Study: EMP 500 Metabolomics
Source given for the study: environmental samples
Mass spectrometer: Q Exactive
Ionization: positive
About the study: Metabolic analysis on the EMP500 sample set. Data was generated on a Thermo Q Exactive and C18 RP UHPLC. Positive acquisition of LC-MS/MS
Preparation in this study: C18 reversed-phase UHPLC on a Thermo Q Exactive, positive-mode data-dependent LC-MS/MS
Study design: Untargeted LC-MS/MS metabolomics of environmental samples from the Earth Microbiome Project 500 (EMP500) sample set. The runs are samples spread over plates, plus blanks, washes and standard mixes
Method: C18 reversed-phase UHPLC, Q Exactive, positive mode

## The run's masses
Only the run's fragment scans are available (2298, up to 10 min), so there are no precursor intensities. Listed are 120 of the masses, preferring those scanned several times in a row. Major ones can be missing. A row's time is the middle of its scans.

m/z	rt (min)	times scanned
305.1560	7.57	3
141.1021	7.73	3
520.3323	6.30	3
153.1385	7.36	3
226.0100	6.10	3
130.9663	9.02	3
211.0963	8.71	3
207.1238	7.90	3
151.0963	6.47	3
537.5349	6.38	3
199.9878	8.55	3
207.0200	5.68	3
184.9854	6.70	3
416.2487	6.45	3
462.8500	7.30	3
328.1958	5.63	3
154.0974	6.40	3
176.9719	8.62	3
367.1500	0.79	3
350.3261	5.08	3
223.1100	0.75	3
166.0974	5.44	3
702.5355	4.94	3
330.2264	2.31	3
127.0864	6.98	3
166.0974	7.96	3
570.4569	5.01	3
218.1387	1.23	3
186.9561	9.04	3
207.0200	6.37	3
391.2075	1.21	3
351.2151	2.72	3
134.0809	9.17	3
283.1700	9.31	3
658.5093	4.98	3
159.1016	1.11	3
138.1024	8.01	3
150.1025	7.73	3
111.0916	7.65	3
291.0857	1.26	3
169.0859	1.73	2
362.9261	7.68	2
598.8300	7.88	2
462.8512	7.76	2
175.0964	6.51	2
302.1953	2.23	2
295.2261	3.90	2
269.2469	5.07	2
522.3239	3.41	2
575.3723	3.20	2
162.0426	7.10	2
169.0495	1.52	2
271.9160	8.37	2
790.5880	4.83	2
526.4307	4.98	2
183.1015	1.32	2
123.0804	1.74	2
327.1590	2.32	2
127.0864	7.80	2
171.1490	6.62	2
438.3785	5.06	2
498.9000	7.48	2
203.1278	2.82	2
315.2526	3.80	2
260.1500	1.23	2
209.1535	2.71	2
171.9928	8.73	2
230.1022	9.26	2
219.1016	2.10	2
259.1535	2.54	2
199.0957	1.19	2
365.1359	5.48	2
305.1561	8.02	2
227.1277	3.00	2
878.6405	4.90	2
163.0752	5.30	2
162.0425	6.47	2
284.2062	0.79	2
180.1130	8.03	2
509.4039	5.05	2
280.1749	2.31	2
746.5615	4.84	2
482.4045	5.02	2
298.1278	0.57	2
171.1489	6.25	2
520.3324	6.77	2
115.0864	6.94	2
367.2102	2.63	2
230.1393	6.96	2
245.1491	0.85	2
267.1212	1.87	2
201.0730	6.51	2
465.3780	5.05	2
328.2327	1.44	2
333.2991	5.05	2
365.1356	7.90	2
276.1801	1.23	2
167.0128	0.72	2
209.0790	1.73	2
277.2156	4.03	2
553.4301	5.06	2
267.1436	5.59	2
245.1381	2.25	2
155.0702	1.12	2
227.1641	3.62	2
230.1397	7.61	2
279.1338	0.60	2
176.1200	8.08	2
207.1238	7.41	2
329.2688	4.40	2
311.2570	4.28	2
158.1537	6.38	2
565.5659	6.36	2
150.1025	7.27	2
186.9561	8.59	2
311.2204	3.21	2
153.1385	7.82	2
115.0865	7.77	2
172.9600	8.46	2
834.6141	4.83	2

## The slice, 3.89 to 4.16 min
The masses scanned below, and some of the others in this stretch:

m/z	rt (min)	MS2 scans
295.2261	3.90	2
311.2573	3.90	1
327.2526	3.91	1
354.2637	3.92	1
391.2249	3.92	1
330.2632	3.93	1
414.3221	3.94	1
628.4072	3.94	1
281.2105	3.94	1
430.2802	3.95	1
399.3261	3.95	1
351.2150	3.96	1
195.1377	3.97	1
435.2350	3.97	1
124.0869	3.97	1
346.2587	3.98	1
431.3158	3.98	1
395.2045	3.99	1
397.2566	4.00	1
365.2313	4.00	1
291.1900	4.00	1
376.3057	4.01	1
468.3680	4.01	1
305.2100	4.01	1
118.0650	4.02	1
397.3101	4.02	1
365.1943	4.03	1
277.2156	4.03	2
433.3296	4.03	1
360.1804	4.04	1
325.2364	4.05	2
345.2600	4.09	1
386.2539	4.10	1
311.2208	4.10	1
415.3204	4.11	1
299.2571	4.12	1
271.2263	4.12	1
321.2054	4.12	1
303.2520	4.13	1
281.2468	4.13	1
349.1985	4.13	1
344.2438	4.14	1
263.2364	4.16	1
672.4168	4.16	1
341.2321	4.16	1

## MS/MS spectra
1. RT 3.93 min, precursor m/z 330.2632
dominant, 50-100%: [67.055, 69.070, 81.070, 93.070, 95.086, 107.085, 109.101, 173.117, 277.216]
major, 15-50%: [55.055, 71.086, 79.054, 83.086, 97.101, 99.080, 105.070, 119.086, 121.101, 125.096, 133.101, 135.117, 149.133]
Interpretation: Ion C18H36NO4+, likely [M+NH4]+ of C18H32O4; structure open.
Peaks:
- 277.216 = C18H29O2+ (2 H2O + NH3 lost)
- 173.117 = C9H17O3+
- 149.133 = C11H17+
- 135.117 = C10H15+
- 133.101 = C10H13+
- 125.096 = C8H13O+
- 121.101 = C9H13+
- 119.086 = C9H11+
- 109.101 = C8H13+
- 107.085 = C8H11+
- 105.070 = C8H9+
- 99.080 = C6H11O+
- 97.101 = C7H13+
- 95.086 = C7H11+
- 93.070 = C7H9+
- 83.086 = C6H11+
- 81.070 = C6H9+
- 79.054 = C6H7+
- 71.086 = C5H11+
- 69.070 = C5H9+
- 67.055 = C5H7+
- 55.055 = C4H7+

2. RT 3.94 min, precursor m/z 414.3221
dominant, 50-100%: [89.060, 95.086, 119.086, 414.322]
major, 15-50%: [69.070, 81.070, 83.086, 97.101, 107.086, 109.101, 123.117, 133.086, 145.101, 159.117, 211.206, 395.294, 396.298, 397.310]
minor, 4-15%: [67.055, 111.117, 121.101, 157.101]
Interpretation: Composition C23H44NO5+; not identified further.
Peaks:
- 414.322 = C23H44NO5+ precursor
- 211.206 = C14H27O+
- 159.117 = C12H15+
- 157.101 = C12H13+
- 145.101 = C11H13+
- 123.117 = C9H15+
- 121.101 = C9H13+
- 119.086 = C9H11+
- 111.117 = C8H15+
- 109.101 = C8H13+
- 107.086 = C8H11+
- 97.101 = C7H13+
- 95.086 = C7H11+
- 83.086 = C6H11+
- 81.070 = C6H9+
- 69.070 = C5H9+
- 67.055 = C5H7+

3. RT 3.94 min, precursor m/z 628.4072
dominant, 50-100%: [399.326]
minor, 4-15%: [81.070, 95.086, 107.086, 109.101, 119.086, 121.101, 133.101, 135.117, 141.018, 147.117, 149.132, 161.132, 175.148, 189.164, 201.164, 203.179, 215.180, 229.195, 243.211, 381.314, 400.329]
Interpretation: Ion C33H58NO10+, likely [M+NH4]+ of C33H54O10; structure open. Likely class: Steroids and steroid derivatives.
Peaks:
- 399.326 = C27H43O2+
- 243.211 = C18H27+
- 229.195 = C17H25+
- 215.180 = C16H23+
- 203.179 = C15H23+
- 201.164 = C15H21+
- 189.164 = C14H21+
- 175.148 = C13H19+
- 161.132 = C12H17+
- 149.132 = C11H17+
- 147.117 = C11H15+
- 141.018 = C6H5O4+
- 135.117 = C10H15+
- 133.101 = C10H13+
- 121.101 = C9H13+
- 119.086 = C9H11+
- 109.101 = C8H13+
- 107.086 = C8H11+
- 95.086 = C7H11+
- 81.070 = C6H9+

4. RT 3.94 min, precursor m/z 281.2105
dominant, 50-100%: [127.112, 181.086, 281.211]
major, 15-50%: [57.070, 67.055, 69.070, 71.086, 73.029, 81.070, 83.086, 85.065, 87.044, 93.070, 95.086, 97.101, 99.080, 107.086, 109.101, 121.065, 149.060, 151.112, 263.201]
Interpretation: Composition C17H29O3+; not identified further.
Peaks:
- 281.211 = C17H29O3+ precursor
- 263.201 = C17H27O2+ (H2O lost)
- 181.086 = C10H13O3+
- 151.112 = C10H15O+
- 149.060 = C9H9O2+
- 127.112 = C8H15O+
- 121.065 = C8H9O+
- 109.101 = C8H13+
- 107.086 = C8H11+
- 99.080 = C6H11O+
- 97.101 = C7H13+
- 95.086 = C7H11+
- 93.070 = C7H9+
- 87.044 = C4H7O2+
- 85.065 = C5H9O+
- 83.086 = C6H11+
- 81.070 = C6H9+
- 73.029 = C3H5O2+
- 71.086 = C5H11+
- 69.070 = C5H9+
- 67.055 = C5H7+
- 57.070 = C4H9+

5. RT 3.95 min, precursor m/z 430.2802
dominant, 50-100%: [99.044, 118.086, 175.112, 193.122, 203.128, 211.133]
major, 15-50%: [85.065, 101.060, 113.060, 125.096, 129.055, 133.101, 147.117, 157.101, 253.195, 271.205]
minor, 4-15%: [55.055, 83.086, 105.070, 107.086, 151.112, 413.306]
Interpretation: Composition C22H40NO7+; not identified further.
Peaks:
- 271.205 = C19H27O+
- 253.195 = C19H25+
- 211.133 = C12H19O3+
- 203.128 = C10H19O4+
- 193.122 = C12H17O2+
- 175.112 = C12H15O+
- 157.101 = C12H13+
- 151.112 = C10H15O+
- 147.117 = C11H15+
- 133.101 = C10H13+
- 129.055 = C6H9O3+
- 125.096 = C8H13O+
- 113.060 = C6H9O2+
- 107.086 = C8H11+
- 105.070 = C8H9+
- 101.060 = C5H9O2+
- 99.044 = C5H7O2+
- 85.065 = C5H9O+
- 83.086 = C6H11+
- 55.055 = C4H7+

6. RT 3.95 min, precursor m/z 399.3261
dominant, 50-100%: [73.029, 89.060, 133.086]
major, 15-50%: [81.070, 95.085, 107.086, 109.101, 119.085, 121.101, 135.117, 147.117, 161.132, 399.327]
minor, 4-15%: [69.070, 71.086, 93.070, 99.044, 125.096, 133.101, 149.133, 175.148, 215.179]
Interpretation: [M+H-H2O]+ of C27H44O3; a weak lead is 3-hydroxy-5-cholestenoic acid, CC(CCCC(C)C1CCC2C3CC=C4CC(O)CCC4(C)C3CCC12C)C(=O)O or something close to it. Likely class: Steroids and steroid derivatives.
Ranked candidates:
- 12% 3-hydroxy-5-cholestenoic acid, CC(CCCC(C)C1CCC2C3CC=C4CC(O)CCC4(C)C3CCC12C)C(=O)O as [M+H-H2O]+
- 4% 3beta,12alpha-Dihydroxy-5beta-cholestan-26-oic acid, CC(CCCC(C)C1CCC2C3CCC4CC(O)CCC4(C)C3CC(O)C12C)C(=O)O as [M+H-2H2O]+
- 3% 3beta,7beta-Dihydroxy-5beta-cholestan-26-oic acid, CC(CCCC(C)C1CCC2C3C(O)CC4CC(O)CCC4(C)C3CCC12C)C(=O)O as [M+H-2H2O]+
- 81% other
Peaks:
- 399.327 = C27H43O2+ precursor
- 215.179 = C16H23+
- 175.148 = C13H19+
- 161.132 = C12H17+
- 149.133 = C11H17+
- 147.117 = C11H15+
- 135.117 = C10H15+
- 133.101 = C10H13+
- 125.096 = C8H13O+
- 121.101 = C9H13+
- 119.085 = C9H11+
- 109.101 = C8H13+
- 107.086 = C8H11+
- 99.044 = C5H7O2+
- 95.085 = C7H11+
- 93.070 = C7H9+
- 81.070 = C6H9+
- 73.029 = C3H5O2+
- 71.086 = C5H11+
- 69.070 = C5H9+

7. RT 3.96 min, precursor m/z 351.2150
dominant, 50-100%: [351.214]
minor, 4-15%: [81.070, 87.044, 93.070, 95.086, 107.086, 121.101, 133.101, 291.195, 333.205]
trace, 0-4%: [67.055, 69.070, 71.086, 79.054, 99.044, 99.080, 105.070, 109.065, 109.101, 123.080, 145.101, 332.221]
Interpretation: Ion C18H32NaO5+, likely [M+Na]+ of C18H32O5; structure open. This scan alone may not settle the call.
Peaks:
- 351.214 = C18H32NaO5+ precursor
- 333.205 = C18H30NaO4+ (H2O lost)
- 291.195 = C18H27O3+
- 145.101 = C11H13+
- 133.101 = C10H13+
- 123.080 = C8H11O+
- 121.101 = C9H13+
- 109.101 = C8H13+
- 109.065 = C7H9O+
- 107.086 = C8H11+
- 105.070 = C8H9+
- 99.080 = C6H11O+
- 99.044 = C5H7O2+
- 95.086 = C7H11+
- 93.070 = C7H9+
- 87.044 = C4H7O2+
- 81.070 = C6H9+
- 79.054 = C6H7+
- 71.086 = C5H11+
- 69.070 = C5H9+
- 67.055 = C5H7+

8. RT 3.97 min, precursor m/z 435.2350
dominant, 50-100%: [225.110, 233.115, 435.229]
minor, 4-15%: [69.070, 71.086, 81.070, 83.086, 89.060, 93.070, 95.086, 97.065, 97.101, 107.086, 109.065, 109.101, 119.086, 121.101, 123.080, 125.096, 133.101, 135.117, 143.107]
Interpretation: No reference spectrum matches. Ranked ion formulas (unconfirmed): C22H36NaO7+, score 0.18. By mass alone: 135.117 C10H15+, 133.101 C10H13+, 125.096 C8H13O+, 121.101 C9H13+, 119.086 C9H11+, 109.101 C8H13+, 109.065 C7H9O+, 107.086 C8H11+, 97.101 C7H13+, 95.086 C7H11+, 93.070 C7H9+, 89.060 C4H9O2+, 83.086 C6H11+, 81.070 C6H9+, 71.086 C5H11+, 69.070 C5H9+.

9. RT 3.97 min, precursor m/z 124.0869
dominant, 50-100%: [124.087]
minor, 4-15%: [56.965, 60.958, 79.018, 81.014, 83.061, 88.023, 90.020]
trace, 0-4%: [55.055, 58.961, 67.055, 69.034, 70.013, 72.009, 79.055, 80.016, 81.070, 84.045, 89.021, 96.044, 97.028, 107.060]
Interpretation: Best ion formula, uncertain: C6H10N3+.

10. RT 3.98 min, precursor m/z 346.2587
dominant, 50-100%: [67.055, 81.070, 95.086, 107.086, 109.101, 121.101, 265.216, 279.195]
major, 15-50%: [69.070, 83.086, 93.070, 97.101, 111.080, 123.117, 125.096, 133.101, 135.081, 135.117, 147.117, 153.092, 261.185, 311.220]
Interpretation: Appears at about the same time as scan 7, and the two masses fit one molecule, C18H32O5, as [M+Na]+ there and [M+NH4]+ here. The ion is then C18H36NO5+.
Peaks:
- 311.220 = C18H31O4+ (H2O + NH3 lost)
- 279.195 = C17H27O3+
- 265.216 = C17H29O2+
- 261.185 = C17H25O2+
- 153.092 = C9H13O2+
- 147.117 = C11H15+
- 135.117 = C10H15+
- 135.081 = C9H11O+
- 133.101 = C10H13+
- 125.096 = C8H13O+
- 123.117 = C9H15+
- 121.101 = C9H13+
- 111.080 = C7H11O+
- 109.101 = C8H13+
- 107.086 = C8H11+
- 97.101 = C7H13+
- 95.086 = C7H11+
- 93.070 = C7H9+
- 83.086 = C6H11+
- 81.070 = C6H9+
- 69.070 = C5H9+
- 67.055 = C5H7+

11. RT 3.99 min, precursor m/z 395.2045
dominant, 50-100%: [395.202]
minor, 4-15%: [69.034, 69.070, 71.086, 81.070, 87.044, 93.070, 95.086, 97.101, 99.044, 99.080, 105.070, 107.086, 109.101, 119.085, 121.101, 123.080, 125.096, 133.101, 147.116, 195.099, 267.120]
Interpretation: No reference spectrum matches. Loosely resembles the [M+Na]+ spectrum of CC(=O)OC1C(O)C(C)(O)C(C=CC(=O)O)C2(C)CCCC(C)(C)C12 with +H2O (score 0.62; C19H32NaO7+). Ranked ion formulas (unconfirmed): C19H32NaO7+, score 0.10. By mass alone: 147.116 C11H15+, 133.101 C10H13+, 121.101 C9H13+, 119.085 C9H11+, 109.101 C8H13+, 107.086 C8H11+, 105.070 C8H9+, 97.101 C7H13+, 95.086 C7H11+, 93.070 C7H9+, 87.044 C4H7O2+, 81.070 C6H9+, 71.086 C5H11+, 69.070 C5H9+, 69.034 C4H5O+.

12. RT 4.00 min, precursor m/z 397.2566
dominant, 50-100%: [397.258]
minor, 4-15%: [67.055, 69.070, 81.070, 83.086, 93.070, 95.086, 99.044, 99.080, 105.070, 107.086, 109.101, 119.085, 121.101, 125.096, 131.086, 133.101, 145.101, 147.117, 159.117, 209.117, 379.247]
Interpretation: Best ion formula, uncertain: C22H37O6+. This ion alone may not settle the call.
Peaks:
- 397.258 = C22H37O6+ precursor
- 379.247 = C22H35O5+ (H2O lost)
- 209.117 = C12H17O3+
- 159.117 = C12H15+
- 147.117 = C11H15+
- 145.101 = C11H13+
- 133.101 = C10H13+
- 131.086 = C10H11+
- 125.096 = C8H13O+
- 121.101 = C9H13+
- 119.085 = C9H11+
- 109.101 = C8H13+
- 107.086 = C8H11+
- 105.070 = C8H9+
- 99.080 = C6H11O+
- 99.044 = C5H7O2+
- 95.086 = C7H11+
- 93.070 = C7H9+
- 83.086 = C6H11+
- 81.070 = C6H9+
- 69.070 = C5H9+
- 67.055 = C5H7+

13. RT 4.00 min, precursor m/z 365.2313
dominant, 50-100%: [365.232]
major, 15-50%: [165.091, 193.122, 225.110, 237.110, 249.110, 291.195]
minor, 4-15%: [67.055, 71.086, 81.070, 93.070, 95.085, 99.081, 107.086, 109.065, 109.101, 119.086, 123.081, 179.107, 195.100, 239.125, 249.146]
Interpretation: Composition C21H33O5+; not identified further. This scan alone may not settle the call.
Peaks:
- 365.232 = C21H33O5+ precursor
- 291.195 = C18H27O3+ (C3H6O2 lost)
- 193.122 = C12H17O2+
- 179.107 = C11H15O2+
- 165.091 = C10H13O2+
- 123.081 = C8H11O+
- 119.086 = C9H11+
- 109.101 = C8H13+
- 109.065 = C7H9O+
- 107.086 = C8H11+
- 99.081 = C6H11O+
- 95.085 = C7H11+
- 93.070 = C7H9+
- 81.070 = C6H9+
- 71.086 = C5H11+
- 67.055 = C5H7+

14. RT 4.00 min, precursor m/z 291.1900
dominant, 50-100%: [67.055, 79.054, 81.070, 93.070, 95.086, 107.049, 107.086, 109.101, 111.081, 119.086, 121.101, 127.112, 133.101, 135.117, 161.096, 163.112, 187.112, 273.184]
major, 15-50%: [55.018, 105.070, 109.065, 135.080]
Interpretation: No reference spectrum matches. Ranked ion formulas (unconfirmed): C13H27N2O5+, score 0.10. By mass alone: 135.117 C10H15+, 133.101 C10H13+, 121.101 C9H13+, 119.086 C9H11+, 111.081 C7H11O+, 109.101 C8H13+, 107.086 C8H11+, 105.070 C8H9+, 95.086 C7H11+, 93.070 C7H9+, 81.070 C6H9+, 79.054 C6H7+, 67.055 C5H7+, 55.018 C3H3O+.

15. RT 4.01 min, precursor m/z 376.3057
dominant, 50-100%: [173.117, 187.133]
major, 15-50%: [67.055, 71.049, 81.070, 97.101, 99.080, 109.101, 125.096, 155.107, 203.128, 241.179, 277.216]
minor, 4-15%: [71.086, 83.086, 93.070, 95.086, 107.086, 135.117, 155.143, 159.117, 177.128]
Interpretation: Ion C20H42NO5+, likely [M+NH4]+ of C20H38O5; structure open.
Peaks:
- 277.216 = C18H29O2+
- 203.128 = C10H19O4+
- 187.133 = C10H19O3+
- 177.128 = C12H17O+
- 173.117 = C9H17O3+
- 159.117 = C12H15+
- 155.143 = C10H19O+
- 155.107 = C9H15O2+
- 135.117 = C10H15+
- 125.096 = C8H13O+
- 109.101 = C8H13+
- 107.086 = C8H11+
- 99.080 = C6H11O+
- 97.101 = C7H13+
- 95.086 = C7H11+
- 93.070 = C7H9+
- 83.086 = C6H11+
- 81.070 = C6H9+
- 71.086 = C5H11+
- 71.049 = C4H7O+
- 67.055 = C5H7+

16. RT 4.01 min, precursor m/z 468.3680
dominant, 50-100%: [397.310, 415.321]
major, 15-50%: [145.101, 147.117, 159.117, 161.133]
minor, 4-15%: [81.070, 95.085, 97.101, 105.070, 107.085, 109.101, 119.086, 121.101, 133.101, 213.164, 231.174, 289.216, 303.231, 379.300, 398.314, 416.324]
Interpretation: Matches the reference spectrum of trihydroxycholestanoic acid. Formula C27H46O5, ion [M+NH4]+, structure CC(CCCC(C)C1CCC2C3C(O)CC4CC(O)CCC4(C)C3CC(O)C12C)C(=O)O. Regioisomers cannot be ruled out by MS2. (Steroids and steroid derivatives).
Peaks:
- 415.321 = C27H43O3+ (2 H2O + NH3 lost)
- 397.310 = C27H41O2+
- 379.300 = C27H39O+
- 213.164 = C16H21+
- 161.133 = C12H17+
- 159.117 = C12H15+
- 147.117 = C11H15+
- 145.101 = C11H13+
- 133.101 = C10H13+
- 121.101 = C9H13+
- 119.086 = C9H11+
- 109.101 = C8H13+
- 107.085 = C8H11+
- 105.070 = C8H9+
- 97.101 = C7H13+
- 95.085 = C7H11+
- 81.070 = C6H9+

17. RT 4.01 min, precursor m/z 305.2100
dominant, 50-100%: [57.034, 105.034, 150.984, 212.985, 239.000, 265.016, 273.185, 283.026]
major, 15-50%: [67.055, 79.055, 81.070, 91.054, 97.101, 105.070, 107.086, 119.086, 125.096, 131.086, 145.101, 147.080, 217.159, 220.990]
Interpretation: Composition C19H29O3+; not identified further. This scan alone may not settle the call.
Peaks:
- 273.185 = C18H25O2+ (CH4O lost)
- 217.159 = C15H21O+ (C4H8O2 lost)
- 147.080 = C10H11O+
- 145.101 = C11H13+
- 131.086 = C10H11+
- 125.096 = C8H13O+
- 119.086 = C9H11+
- 107.086 = C8H11+
- 105.070 = C8H9+
- 105.034 = C7H5O+
- 97.101 = C7H13+
- 91.054 = C7H7+
- 81.070 = C6H9+
- 79.055 = C6H7+
- 67.055 = C5H7+
- 57.034 = C3H5O+

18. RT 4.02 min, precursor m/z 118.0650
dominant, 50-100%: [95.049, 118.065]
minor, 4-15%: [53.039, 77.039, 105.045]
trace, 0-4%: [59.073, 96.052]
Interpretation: Best ion formula, uncertain: C8H8N+.

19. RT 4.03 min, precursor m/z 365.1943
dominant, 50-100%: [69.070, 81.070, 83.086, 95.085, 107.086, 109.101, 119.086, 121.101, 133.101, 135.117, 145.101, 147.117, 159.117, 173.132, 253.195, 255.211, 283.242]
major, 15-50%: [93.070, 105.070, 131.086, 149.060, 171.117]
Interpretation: Best ion formula, uncertain: C20H29O6+.
Peaks:
- 253.195 = C19H25+
- 173.132 = C13H17+
- 171.117 = C13H15+
- 159.117 = C12H15+
- 149.060 = C9H9O2+
- 147.117 = C11H15+
- 145.101 = C11H13+
- 135.117 = C10H15+
- 133.101 = C10H13+
- 131.086 = C10H11+
- 121.101 = C9H13+
- 119.086 = C9H11+
- 109.101 = C8H13+
- 107.086 = C8H11+
- 105.070 = C8H9+
- 95.085 = C7H11+
- 93.070 = C7H9+
- 83.086 = C6H11+
- 81.070 = C6H9+
- 69.070 = C5H9+

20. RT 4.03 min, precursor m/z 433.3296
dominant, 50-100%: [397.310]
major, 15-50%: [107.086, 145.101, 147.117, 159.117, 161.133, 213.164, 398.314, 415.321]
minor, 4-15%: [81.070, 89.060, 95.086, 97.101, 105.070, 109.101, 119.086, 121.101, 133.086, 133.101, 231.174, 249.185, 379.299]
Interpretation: Appears at about the same time as scan 16, and together they fit one molecule, C27H46O5, as [M+NH4]+ there and [M+H-H2O]+ here. trihydroxycholestanoic acid, C27H46O5, [M+H-H2O]+, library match (level 2). SMILES CC(CCCC(C)C1CCC2C3C(O)CC4CC(O)CCC4(C)C3CC(O)C12C)C(=O)O. Compound class: Steroids and steroid derivatives.
Peaks:
- 415.321 = C27H43O3+ (H2O lost)
- 397.310 = C27H41O2+ (2 H2O lost)
- 379.299 = C27H39O+ (3 H2O lost)
- 249.185 = C16H25O2+
- 213.164 = C16H21+
- 161.133 = C12H17+
- 159.117 = C12H15+
- 147.117 = C11H15+
- 145.101 = C11H13+
- 133.101 = C10H13+
- 121.101 = C9H13+
- 119.086 = C9H11+
- 109.101 = C8H13+
- 107.086 = C8H11+
- 105.070 = C8H9+
- 97.101 = C7H13+
- 95.086 = C7H11+

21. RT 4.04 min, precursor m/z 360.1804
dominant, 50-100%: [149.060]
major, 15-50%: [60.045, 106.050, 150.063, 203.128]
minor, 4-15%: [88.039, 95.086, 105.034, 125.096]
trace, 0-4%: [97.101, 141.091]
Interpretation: Best ion formula, uncertain: C20H26NO5+.
Peaks:
- 203.128 = C10H19O4+
- 149.060 = C9H9O2+
- 125.096 = C8H13O+
- 106.050 = C3H8NO3+
- 105.034 = C7H5O+
- 95.086 = C7H11+
- 88.039 = C3H6NO2+
- 60.045 = C2H6NO+

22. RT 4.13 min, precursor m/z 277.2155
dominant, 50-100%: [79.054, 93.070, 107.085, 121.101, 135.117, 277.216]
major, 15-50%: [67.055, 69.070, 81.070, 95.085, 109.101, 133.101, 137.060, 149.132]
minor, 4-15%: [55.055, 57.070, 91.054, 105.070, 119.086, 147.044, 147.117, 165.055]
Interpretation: Composition C18H29O2+; not identified further. Likely class: Fatty Acyls.
Peaks:
- 277.216 = C18H29O2+ precursor
- 149.132 = C11H17+
- 147.117 = C11H15+
- 137.060 = C8H9O2+
- 135.117 = C10H15+
- 133.101 = C10H13+
- 121.101 = C9H13+
- 119.086 = C9H11+
- 109.101 = C8H13+
- 107.085 = C8H11+
- 105.070 = C8H9+
- 95.085 = C7H11+
- 93.070 = C7H9+
- 91.054 = C7H7+
- 81.070 = C6H9+
- 79.054 = C6H7+
- 69.070 = C5H9+
- 67.055 = C5H7+
- 57.070 = C4H9+
- 55.055 = C4H7+

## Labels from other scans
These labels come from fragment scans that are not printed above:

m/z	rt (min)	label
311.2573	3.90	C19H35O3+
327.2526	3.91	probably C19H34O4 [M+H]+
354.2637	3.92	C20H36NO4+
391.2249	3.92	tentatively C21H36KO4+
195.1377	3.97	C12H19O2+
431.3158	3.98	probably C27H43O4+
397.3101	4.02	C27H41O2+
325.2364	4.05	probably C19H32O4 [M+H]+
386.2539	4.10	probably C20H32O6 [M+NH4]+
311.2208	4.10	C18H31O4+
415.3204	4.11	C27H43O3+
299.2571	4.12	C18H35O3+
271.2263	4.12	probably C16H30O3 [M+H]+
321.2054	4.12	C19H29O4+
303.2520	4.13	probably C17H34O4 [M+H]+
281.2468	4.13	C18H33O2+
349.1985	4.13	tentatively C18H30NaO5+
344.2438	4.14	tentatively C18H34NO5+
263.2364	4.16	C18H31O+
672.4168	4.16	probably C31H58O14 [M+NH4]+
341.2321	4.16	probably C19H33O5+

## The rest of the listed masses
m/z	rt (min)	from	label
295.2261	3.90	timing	probably [M+H-H2O]+ of the molecule that gives 330.2632 (C18H32O4)
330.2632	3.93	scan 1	probably C18H32O4 [M+NH4]+
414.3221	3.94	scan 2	C23H44NO5+
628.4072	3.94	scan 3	probably C33H54O10 [M+NH4]+
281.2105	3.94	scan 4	C17H29O3+
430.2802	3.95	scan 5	C22H40NO7+
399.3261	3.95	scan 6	tentatively 3-hydroxy-5-cholestenoic acid or an isomer, C27H44O3 [M+H-H2O]+
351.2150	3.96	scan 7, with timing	probably [M+Na]+ of the molecule that gives 346.2587 (C18H32O5)
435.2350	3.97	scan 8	unknown
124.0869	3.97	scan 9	tentatively C6H10N3+
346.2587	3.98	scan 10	probably C18H32O5 [M+NH4]+
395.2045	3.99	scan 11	unknown
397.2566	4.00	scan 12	tentatively C22H37O6+
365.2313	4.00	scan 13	probably C21H33O5+
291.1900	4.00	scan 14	unknown
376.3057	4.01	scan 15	probably C20H38O5 [M+NH4]+
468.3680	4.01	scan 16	putatively trihydroxycholestanoic acid, C27H46O5 [M+NH4]+
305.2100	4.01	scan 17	probably C19H29O3+
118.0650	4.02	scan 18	tentatively C8H8N+
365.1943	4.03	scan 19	tentatively C20H29O6+
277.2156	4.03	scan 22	C18H29O2+
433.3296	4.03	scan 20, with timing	probably [M+H-H2O]+ of the molecule that gives 468.3680 (putatively trihydroxycholestanoic acid)
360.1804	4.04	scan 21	tentatively C20H26NO5+
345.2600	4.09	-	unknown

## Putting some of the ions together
- At 3.93 min, 2 masses probably come from one molecule, C18H32O4: 330.2632 [M+NH4]+ and 295.2261 [M+H-H2O]+.
- At 3.98 min, 2 masses probably come from one molecule, C18H32O5: 346.2587 [M+NH4]+ and 351.2150 [M+Na]+.
- At 4.01 min, 2 masses probably come from one molecule, putatively trihydroxycholestanoic acid (C27H46O5): 468.3680 [M+NH4]+ and 433.3296 [M+H-H2O]+.